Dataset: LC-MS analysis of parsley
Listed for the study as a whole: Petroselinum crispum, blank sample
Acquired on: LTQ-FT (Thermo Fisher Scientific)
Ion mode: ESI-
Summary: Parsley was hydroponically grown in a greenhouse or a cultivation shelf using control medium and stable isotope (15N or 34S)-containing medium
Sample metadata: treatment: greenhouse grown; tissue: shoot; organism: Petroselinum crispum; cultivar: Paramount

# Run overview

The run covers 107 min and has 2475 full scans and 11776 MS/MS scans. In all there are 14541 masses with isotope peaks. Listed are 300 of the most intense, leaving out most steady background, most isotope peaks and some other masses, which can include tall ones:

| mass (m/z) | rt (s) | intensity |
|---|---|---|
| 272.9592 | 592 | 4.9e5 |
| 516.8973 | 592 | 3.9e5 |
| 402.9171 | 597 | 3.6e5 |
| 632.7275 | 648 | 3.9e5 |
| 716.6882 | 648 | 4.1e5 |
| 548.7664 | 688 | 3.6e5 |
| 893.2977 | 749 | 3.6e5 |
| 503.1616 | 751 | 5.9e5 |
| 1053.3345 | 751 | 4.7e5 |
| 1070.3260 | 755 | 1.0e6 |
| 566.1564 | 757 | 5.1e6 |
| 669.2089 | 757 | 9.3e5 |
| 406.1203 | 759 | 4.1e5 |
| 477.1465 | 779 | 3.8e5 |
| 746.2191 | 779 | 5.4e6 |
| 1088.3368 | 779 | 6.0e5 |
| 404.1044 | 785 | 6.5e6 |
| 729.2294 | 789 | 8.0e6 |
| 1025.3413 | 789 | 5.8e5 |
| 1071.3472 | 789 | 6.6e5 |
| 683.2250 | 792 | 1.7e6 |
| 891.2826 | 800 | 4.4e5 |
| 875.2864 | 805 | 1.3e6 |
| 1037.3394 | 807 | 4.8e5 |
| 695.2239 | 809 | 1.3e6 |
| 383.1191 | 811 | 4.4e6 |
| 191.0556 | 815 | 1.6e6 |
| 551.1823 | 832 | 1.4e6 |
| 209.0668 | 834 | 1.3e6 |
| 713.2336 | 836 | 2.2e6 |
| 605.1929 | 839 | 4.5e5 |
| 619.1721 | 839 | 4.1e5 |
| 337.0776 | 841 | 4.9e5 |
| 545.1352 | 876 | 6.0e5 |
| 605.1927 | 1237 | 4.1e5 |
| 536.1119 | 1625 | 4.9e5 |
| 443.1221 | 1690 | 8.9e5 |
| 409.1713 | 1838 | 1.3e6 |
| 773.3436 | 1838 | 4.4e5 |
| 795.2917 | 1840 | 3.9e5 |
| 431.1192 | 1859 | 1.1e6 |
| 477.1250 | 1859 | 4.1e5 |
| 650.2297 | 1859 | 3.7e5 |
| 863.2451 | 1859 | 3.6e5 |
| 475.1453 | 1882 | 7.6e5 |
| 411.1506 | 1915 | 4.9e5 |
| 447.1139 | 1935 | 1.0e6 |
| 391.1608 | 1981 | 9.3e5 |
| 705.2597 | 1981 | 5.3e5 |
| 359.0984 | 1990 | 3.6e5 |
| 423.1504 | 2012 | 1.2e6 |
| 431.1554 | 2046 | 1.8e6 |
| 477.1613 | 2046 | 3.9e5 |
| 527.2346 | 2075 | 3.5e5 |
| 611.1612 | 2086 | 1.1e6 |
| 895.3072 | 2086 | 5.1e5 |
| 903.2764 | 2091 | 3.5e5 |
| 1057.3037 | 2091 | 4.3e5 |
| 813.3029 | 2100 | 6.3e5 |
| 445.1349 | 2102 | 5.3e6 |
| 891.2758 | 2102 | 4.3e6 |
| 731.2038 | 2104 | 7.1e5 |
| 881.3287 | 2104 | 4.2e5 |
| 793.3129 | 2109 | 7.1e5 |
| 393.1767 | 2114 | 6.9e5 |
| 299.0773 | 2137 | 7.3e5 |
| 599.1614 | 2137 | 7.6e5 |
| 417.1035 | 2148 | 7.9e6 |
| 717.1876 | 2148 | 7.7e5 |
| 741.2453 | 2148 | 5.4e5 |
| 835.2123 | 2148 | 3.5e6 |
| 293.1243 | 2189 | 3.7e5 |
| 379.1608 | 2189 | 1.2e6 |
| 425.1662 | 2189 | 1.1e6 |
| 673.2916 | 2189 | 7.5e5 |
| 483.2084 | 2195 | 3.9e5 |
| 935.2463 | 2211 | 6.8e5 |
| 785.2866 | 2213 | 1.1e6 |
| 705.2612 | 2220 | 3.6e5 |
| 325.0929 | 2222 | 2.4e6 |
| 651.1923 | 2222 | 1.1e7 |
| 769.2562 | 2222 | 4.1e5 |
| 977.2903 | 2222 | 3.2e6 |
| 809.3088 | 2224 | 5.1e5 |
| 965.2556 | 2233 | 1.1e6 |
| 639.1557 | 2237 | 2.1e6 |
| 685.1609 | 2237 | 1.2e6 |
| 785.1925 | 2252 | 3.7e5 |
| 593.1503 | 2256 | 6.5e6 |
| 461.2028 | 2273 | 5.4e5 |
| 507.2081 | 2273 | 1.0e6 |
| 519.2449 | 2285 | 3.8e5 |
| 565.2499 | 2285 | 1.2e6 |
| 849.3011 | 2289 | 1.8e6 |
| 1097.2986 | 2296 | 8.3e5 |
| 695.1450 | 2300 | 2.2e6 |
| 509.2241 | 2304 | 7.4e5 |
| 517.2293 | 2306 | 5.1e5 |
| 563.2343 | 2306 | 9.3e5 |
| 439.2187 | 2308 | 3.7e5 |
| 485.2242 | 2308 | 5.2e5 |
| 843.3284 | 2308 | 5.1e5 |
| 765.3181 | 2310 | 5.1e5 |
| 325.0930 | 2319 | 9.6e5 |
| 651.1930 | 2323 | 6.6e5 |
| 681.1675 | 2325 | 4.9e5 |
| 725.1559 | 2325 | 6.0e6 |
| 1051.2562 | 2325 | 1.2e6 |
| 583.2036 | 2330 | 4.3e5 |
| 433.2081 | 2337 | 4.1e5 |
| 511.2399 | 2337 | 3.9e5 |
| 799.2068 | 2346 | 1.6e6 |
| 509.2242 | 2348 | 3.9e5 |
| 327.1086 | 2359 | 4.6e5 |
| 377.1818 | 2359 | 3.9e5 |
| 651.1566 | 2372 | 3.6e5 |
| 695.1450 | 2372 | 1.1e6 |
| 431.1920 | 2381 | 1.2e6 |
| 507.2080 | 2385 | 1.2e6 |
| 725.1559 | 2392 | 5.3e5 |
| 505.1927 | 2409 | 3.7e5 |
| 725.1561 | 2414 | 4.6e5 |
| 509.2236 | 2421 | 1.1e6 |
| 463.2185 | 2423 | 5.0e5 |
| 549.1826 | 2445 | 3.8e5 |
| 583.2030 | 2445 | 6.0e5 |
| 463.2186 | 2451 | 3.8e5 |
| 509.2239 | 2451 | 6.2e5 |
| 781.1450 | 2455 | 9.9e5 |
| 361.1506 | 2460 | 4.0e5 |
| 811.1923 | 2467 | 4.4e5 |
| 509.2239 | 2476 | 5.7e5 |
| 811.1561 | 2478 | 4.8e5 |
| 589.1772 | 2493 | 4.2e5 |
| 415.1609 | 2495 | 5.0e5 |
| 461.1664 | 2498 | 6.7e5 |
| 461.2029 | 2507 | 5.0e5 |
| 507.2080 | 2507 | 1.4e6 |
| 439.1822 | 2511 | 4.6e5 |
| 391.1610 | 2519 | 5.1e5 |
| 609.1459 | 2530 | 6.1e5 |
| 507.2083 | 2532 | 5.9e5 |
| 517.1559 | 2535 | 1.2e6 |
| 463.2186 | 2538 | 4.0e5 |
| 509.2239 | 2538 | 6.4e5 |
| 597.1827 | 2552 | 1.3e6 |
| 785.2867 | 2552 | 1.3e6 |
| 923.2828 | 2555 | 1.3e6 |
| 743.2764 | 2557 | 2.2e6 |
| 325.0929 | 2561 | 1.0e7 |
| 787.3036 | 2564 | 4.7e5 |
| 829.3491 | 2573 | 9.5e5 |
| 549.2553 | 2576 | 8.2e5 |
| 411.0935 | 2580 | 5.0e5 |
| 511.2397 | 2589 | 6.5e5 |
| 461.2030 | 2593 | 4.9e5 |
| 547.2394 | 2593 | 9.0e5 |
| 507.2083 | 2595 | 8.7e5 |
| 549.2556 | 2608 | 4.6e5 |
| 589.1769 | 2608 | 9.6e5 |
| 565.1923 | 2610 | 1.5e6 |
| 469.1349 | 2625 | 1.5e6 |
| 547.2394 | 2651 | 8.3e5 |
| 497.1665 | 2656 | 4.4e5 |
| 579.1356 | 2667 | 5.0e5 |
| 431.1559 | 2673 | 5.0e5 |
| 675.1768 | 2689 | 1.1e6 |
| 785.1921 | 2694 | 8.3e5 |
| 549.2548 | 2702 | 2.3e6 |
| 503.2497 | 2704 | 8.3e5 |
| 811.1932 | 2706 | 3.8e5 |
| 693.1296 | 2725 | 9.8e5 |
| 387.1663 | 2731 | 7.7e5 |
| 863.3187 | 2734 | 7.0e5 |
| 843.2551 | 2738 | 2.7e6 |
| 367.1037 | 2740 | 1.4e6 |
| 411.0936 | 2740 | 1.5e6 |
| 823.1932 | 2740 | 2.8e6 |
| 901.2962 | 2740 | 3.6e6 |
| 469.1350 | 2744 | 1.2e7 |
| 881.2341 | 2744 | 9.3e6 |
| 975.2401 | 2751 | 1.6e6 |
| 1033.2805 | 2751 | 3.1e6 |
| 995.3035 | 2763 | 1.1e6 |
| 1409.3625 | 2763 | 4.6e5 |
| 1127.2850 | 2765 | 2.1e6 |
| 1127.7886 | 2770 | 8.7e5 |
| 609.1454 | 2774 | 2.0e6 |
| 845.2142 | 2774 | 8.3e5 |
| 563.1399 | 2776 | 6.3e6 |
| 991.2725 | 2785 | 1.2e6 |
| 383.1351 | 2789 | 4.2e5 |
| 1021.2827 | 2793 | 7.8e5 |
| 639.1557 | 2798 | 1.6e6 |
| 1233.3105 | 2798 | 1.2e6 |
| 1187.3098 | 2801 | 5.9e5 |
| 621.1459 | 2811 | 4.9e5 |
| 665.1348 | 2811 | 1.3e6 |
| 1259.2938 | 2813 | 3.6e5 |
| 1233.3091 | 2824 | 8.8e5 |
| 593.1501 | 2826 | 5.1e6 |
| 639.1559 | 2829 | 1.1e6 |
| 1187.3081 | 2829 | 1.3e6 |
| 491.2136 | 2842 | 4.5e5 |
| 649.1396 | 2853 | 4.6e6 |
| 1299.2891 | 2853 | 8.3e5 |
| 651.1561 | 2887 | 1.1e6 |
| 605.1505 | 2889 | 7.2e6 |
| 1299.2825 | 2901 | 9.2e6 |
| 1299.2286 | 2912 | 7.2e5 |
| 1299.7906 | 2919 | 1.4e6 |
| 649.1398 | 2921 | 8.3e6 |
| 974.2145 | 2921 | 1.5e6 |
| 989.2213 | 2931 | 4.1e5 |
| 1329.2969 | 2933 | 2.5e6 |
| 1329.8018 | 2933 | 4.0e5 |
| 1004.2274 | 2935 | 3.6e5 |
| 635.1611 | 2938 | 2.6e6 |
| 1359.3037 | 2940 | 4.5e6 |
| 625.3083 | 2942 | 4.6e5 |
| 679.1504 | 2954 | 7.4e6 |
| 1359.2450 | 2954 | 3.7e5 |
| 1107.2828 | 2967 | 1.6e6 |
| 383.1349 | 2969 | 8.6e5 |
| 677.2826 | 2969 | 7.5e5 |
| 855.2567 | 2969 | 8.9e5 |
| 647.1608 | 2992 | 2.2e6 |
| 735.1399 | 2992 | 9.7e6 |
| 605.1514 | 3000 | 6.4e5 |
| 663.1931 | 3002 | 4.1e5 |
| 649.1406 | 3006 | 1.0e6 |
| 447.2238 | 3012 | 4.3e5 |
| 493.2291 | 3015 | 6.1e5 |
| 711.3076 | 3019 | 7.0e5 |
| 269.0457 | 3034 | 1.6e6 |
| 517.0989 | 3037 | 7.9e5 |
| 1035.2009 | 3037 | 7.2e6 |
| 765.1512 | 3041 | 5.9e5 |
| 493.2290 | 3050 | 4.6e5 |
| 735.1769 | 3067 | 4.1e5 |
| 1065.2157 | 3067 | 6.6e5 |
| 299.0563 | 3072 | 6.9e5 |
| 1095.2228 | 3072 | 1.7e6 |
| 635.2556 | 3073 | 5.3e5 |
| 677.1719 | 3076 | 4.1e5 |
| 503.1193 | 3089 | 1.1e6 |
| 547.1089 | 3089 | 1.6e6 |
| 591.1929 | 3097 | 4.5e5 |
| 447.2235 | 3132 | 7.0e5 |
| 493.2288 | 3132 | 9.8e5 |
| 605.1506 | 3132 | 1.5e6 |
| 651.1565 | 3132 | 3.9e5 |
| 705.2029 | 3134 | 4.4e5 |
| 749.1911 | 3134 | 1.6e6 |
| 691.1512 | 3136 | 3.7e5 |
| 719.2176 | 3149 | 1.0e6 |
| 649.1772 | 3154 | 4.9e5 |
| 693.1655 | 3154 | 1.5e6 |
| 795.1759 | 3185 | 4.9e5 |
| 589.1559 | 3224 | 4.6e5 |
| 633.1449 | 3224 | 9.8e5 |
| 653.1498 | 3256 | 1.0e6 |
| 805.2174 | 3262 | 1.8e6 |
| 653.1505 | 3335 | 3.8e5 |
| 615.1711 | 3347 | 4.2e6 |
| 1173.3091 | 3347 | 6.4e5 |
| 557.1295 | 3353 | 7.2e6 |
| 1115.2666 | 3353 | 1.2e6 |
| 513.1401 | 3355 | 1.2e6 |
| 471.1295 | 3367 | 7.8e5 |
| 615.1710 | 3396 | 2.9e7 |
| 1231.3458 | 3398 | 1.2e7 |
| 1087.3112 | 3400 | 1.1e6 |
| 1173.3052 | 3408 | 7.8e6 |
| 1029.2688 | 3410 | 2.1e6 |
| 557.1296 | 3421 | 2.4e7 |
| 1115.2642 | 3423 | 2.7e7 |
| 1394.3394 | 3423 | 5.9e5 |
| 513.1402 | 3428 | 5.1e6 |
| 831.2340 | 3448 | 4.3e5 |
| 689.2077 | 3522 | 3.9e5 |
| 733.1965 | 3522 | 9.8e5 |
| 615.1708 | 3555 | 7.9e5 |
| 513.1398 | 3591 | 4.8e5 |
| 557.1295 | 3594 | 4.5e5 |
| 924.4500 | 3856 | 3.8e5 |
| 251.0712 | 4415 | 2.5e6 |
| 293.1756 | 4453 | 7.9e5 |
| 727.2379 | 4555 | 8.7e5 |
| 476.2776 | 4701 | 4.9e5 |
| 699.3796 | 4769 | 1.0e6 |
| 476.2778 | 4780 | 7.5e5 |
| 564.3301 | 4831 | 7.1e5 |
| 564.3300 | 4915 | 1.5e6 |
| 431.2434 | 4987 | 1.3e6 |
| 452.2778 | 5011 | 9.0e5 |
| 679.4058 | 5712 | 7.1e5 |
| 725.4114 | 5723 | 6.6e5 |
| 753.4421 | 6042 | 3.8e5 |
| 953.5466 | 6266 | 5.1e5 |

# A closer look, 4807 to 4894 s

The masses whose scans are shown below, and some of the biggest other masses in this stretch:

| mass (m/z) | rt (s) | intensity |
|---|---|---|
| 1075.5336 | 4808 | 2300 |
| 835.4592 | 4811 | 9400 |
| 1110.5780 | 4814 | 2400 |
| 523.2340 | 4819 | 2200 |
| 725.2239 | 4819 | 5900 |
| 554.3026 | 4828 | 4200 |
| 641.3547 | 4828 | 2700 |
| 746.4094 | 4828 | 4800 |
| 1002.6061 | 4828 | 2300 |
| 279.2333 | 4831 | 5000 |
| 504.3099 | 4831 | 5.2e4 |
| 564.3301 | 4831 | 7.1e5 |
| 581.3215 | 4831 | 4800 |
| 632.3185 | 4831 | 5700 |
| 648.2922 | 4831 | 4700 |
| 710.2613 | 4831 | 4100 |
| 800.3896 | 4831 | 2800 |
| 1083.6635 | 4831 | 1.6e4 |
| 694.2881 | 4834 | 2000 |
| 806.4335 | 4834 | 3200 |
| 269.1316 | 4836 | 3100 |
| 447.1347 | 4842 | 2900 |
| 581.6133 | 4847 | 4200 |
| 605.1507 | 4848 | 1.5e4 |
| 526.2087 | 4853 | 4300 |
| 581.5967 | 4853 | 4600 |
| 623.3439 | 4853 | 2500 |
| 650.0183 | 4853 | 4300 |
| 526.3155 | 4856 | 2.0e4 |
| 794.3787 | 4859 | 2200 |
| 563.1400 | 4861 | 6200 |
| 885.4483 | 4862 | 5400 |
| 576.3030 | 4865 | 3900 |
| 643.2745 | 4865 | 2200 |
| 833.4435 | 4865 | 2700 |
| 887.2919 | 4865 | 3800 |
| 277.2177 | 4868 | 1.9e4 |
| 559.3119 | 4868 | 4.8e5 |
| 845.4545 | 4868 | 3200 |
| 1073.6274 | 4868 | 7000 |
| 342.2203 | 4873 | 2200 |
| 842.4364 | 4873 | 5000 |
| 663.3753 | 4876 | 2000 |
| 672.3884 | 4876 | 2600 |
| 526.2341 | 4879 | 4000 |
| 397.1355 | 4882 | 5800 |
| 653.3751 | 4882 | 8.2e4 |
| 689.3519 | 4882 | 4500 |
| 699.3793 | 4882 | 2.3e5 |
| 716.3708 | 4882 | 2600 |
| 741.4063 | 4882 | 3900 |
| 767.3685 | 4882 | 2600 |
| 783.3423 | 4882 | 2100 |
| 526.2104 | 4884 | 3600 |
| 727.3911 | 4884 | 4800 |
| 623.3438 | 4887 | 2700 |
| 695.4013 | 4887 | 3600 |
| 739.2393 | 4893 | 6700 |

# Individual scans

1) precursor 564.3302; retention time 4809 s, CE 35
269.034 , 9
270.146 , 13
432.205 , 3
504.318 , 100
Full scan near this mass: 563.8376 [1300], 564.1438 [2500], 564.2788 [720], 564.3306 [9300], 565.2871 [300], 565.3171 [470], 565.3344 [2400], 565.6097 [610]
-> Ion formula probably C27H51NO9P-.

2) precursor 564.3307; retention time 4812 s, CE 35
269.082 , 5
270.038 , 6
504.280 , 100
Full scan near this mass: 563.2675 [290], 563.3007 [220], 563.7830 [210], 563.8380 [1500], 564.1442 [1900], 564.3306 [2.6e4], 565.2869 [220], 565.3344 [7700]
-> Ion formula probably C27H51NO9P-. This scan alone may not settle the call. Some main peaks are unassigned, so the spectrum may be mixed.

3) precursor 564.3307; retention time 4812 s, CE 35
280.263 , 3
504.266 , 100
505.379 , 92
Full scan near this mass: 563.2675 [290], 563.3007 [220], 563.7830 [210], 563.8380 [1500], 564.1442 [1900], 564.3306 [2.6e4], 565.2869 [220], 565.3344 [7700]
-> Ion formula probably C27H51NO9P-. This scan alone may not settle the call. Some main peaks are unassigned, so the spectrum may be mixed.

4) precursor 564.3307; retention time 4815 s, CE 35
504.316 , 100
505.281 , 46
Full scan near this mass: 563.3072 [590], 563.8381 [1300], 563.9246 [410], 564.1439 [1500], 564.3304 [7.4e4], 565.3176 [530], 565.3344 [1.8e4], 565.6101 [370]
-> Ion formula probably C27H51NO9P-.

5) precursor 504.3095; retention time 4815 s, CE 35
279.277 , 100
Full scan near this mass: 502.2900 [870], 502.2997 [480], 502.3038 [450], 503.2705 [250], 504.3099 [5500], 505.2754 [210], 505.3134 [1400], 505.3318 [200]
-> Ion formula probably C25H47NO7P-.

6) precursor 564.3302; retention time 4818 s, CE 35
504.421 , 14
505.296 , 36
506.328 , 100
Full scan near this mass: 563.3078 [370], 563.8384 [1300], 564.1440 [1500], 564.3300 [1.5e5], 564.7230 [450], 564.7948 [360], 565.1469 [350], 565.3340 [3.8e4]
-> Ion formula probably C27H51NO9P-. This scan alone may not settle the call.

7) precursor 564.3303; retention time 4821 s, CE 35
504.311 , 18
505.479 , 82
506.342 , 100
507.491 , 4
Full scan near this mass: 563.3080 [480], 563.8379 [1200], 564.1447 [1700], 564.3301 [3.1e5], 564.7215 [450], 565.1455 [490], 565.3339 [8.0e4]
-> Ion formula probably C27H51NO9P-. This scan alone may not settle the call.

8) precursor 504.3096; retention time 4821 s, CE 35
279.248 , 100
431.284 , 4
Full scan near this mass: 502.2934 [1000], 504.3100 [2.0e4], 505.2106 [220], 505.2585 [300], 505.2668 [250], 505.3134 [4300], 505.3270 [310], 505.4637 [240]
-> Comes out with scan 7, whose fragments include this mass, so it may be a piece broken off in the ion source. From this scan alone: Ion formula probably C25H47NO7P-. This scan alone may not settle the call.

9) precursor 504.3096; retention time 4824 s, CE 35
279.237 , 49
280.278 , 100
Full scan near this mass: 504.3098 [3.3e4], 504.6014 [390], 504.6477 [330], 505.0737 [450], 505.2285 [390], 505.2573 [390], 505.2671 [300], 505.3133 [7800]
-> Appears at about the same time as scan 7, whose fragments include this mass, so it may be a piece formed before the scan. From this scan alone: Ion formula probably C25H47NO7P-. This scan alone may not settle the call.
Chance of each structure for C25H48NO7P [M-H]-: CCCCCC=CCC=CCCCCCCCC(=O)OC(CO)COP(=O)(O)OCCN(C)C, p=0.11; something else, p=0.89

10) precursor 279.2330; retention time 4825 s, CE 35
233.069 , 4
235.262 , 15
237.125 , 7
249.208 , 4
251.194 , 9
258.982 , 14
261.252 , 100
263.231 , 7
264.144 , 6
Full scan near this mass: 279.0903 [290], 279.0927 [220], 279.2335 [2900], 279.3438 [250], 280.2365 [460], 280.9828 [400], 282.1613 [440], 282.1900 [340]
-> Ion formula probably C18H31O2-. Some main peaks are unassigned, so the spectrum may be mixed.

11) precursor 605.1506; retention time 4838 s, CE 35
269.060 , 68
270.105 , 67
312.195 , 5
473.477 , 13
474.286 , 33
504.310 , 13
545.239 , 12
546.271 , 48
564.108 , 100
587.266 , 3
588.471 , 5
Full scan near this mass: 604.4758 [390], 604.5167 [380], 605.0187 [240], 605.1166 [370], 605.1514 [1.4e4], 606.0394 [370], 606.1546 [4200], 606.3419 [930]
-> Ion formula probably C28H29O15-.

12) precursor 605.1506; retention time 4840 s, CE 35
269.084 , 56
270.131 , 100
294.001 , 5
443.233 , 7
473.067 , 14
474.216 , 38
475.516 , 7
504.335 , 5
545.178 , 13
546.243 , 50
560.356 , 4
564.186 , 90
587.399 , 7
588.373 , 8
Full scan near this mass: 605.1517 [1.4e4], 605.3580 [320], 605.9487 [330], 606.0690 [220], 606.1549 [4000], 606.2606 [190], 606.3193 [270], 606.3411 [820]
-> Ion formula probably C28H29O15-. Some main peaks are unassigned, so the spectrum may be mixed.

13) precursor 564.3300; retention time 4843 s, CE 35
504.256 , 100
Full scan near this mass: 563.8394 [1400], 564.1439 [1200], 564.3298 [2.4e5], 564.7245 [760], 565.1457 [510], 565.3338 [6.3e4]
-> Ion formula probably C27H51NO9P-. This scan alone may not settle the call. Some main peaks are unassigned, so the spectrum may be mixed.

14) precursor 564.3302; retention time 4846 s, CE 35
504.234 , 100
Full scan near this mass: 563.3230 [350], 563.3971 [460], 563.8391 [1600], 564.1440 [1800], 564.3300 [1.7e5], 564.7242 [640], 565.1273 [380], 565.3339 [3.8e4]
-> Ion formula probably C27H51NO9P-. Some main peaks are unassigned, so the spectrum may be mixed.

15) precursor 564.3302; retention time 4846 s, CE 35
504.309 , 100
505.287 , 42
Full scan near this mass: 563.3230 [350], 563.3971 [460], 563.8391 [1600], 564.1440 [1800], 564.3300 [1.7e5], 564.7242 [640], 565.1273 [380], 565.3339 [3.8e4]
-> Ion formula probably C27H51NO9P-. Likely class: Glycerophospholipids.
Fragment ions: 504.309: C25H47NO7P- (loss of C2H4O2)

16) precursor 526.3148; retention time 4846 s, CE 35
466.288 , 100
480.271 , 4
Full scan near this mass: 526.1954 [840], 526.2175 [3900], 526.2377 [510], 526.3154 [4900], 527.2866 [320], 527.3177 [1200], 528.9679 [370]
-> Ion formula probably C24H49NO9P-. Some main peaks are unassigned, so the spectrum may be mixed. The spectrum may be mixed.

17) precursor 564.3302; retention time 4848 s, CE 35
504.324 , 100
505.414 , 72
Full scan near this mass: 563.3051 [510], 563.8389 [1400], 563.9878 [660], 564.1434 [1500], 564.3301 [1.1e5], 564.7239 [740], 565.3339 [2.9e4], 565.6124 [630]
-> Tentatively the lipid LPC 18:2 (C26H50NO7P, [M+HCOO]-). This scan alone may not settle the call.

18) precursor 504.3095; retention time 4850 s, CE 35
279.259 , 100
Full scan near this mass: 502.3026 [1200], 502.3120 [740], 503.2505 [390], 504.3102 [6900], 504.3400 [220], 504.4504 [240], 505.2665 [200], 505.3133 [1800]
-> This mass peaks at the same time as that of scan 7, whose fragments include this mass, so it may be a piece broken off in the ion source. Without that clue: Ion formula probably C25H47NO7P-. Another ion of the same compound would help confirm this.

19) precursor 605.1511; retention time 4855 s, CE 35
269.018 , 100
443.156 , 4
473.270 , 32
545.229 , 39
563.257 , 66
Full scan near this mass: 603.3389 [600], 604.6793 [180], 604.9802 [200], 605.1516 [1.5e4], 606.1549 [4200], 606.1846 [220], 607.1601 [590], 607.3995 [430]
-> Ion formula probably C28H29O15-. This scan alone may not settle the call. Some main peaks are unassigned, so the spectrum may be mixed.

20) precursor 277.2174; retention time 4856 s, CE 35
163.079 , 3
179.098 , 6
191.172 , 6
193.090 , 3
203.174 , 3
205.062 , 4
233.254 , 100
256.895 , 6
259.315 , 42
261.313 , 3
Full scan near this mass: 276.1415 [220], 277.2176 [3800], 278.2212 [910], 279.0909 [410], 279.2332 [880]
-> Ion formula probably C18H29O2-. This scan alone may not settle the call. Some main peaks are unassigned, so the spectrum may be mixed.

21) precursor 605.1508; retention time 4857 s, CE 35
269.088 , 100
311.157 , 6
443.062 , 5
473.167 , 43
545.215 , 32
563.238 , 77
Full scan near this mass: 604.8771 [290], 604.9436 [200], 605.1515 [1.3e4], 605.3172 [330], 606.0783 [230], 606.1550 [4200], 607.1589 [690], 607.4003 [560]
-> Ion formula probably C28H29O15-. This scan alone may not settle the call. Some main peaks are unassigned, so the spectrum may be mixed.

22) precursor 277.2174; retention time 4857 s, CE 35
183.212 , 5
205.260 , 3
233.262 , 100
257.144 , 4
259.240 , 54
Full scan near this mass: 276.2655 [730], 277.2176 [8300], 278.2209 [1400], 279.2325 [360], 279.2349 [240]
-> Ion formula probably C18H29O2-. This scan alone may not settle the call. Some main peaks are unassigned, so the spectrum may be mixed.

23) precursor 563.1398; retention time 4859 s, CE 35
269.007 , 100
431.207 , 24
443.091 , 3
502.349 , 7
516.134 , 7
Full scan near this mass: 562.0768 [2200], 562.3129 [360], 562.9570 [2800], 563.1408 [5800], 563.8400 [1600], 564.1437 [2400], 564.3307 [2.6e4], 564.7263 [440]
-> Ion formula probably C26H27O14-. This scan alone may not settle the call.

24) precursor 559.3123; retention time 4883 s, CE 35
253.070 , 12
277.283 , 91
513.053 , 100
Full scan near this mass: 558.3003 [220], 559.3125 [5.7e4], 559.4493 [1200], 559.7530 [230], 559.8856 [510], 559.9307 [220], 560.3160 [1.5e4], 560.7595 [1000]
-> Ion formula probably C28H47O11-. This scan alone may not settle the call. Some main peaks are unassigned, so the spectrum may be mixed.

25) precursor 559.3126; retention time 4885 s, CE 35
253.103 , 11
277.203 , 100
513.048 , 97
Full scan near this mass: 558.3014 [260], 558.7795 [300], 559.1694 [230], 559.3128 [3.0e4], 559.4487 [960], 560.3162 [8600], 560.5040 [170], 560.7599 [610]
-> Ion formula probably C28H47O11-.

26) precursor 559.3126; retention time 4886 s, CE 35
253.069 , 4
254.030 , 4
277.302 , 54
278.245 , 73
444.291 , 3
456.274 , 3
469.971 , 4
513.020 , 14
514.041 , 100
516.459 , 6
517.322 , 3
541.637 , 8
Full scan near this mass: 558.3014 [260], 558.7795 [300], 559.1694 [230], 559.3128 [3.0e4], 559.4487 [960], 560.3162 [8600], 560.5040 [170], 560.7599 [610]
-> Ion formula probably C28H47O11-. This scan alone may not settle the call. Some main peaks are unassigned, so the spectrum may be mixed.

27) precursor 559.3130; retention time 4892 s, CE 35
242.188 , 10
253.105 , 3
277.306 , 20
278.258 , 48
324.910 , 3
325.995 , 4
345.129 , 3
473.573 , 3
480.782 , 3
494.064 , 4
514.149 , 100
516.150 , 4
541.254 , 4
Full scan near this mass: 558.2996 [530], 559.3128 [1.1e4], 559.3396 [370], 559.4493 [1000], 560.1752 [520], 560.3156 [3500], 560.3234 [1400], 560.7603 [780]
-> Ion formula probably C28H47O11-. This scan alone may not settle the call. Some main peaks are unassigned, so the spectrum may be mixed.

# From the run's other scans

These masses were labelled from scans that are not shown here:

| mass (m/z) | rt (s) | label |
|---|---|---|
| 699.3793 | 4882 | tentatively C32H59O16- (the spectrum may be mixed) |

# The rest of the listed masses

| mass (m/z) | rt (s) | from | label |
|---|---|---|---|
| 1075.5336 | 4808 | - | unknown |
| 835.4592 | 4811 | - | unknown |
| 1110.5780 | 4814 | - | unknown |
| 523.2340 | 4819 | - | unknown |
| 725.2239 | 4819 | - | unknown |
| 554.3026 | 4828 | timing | probably [M+Cl]- of the molecule that gives 564.3301 (tentatively LPC 18:2) |
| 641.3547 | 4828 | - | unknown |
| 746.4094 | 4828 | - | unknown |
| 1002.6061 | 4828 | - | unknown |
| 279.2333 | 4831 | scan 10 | tentatively C18H31O2- (the spectrum may be mixed) |
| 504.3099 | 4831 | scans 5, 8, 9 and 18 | tentatively C25H47NO7P- |
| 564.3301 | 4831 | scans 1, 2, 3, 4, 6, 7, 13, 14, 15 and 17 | tentatively LPC 18:2, C26H50NO7P [M+HCOO]- |
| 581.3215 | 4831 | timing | probably [M+NO3]- of the molecule that gives 564.3301 (tentatively LPC 18:2) |
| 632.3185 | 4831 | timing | probably [M+HCOO+HCOONa]- of the molecule that gives 564.3301 (tentatively LPC 18:2) |
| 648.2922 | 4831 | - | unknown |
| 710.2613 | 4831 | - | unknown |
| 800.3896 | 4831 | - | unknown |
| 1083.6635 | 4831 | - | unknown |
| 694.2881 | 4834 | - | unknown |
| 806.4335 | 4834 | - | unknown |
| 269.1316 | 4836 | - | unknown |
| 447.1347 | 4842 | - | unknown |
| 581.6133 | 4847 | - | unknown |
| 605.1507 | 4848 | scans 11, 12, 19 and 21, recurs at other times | tentatively C28H29O15- (perhaps background, or a peak's tail) |
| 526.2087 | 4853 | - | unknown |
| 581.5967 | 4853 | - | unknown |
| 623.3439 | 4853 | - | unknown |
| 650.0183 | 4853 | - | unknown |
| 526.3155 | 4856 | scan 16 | tentatively C24H49NO9P- (the spectrum may be mixed) |
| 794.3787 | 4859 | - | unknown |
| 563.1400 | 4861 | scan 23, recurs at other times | tentatively C26H27O14- (perhaps background, or a peak's tail) |
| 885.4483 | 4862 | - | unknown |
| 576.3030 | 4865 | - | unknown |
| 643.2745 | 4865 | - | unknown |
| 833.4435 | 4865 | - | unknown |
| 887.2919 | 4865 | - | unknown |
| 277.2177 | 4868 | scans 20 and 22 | tentatively C18H29O2- (the spectrum may be mixed) |
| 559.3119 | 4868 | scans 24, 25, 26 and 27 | tentatively C28H47O11- (the spectrum may be mixed) |
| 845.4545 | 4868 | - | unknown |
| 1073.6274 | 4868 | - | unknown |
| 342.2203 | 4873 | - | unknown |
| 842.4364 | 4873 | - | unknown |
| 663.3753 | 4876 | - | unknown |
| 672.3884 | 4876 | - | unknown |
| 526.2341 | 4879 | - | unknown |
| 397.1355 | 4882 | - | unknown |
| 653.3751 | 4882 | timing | probably [M-H]- of the molecule that gives 699.3793 (tentatively C31H58O14) |
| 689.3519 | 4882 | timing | probably [M+Cl]- of the molecule that gives 699.3793 (tentatively C31H58O14) |
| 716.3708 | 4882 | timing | probably [M+NO3]- of the molecule that gives 699.3793 (tentatively C31H58O14) |
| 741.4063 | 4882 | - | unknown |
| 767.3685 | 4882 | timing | probably [M+HCOO+HCOONa]- of the molecule that gives 699.3793 (tentatively C31H58O14) |
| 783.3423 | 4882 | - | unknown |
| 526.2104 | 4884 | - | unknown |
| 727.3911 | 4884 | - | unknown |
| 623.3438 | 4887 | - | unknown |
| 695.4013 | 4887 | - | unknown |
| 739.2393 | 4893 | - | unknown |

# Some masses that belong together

- At 4831 s, 4 masses probably come from one molecule, tentatively LPC 18:2 (C26H50NO7P): 564.3301 [M+HCOO]-, 554.3026 [M+Cl]-, 581.3215 [M+NO3]- and 632.3185 [M+HCOO+HCOONa]-.
- At 4882 s, 5 masses probably come from one molecule, C31H58O14: 699.3793 [M+HCOO]-, 653.3751 [M-H]-, 689.3519 [M+Cl]-, 716.3708 [M+NO3]- and 767.3685 [M+HCOO+HCOONa]-.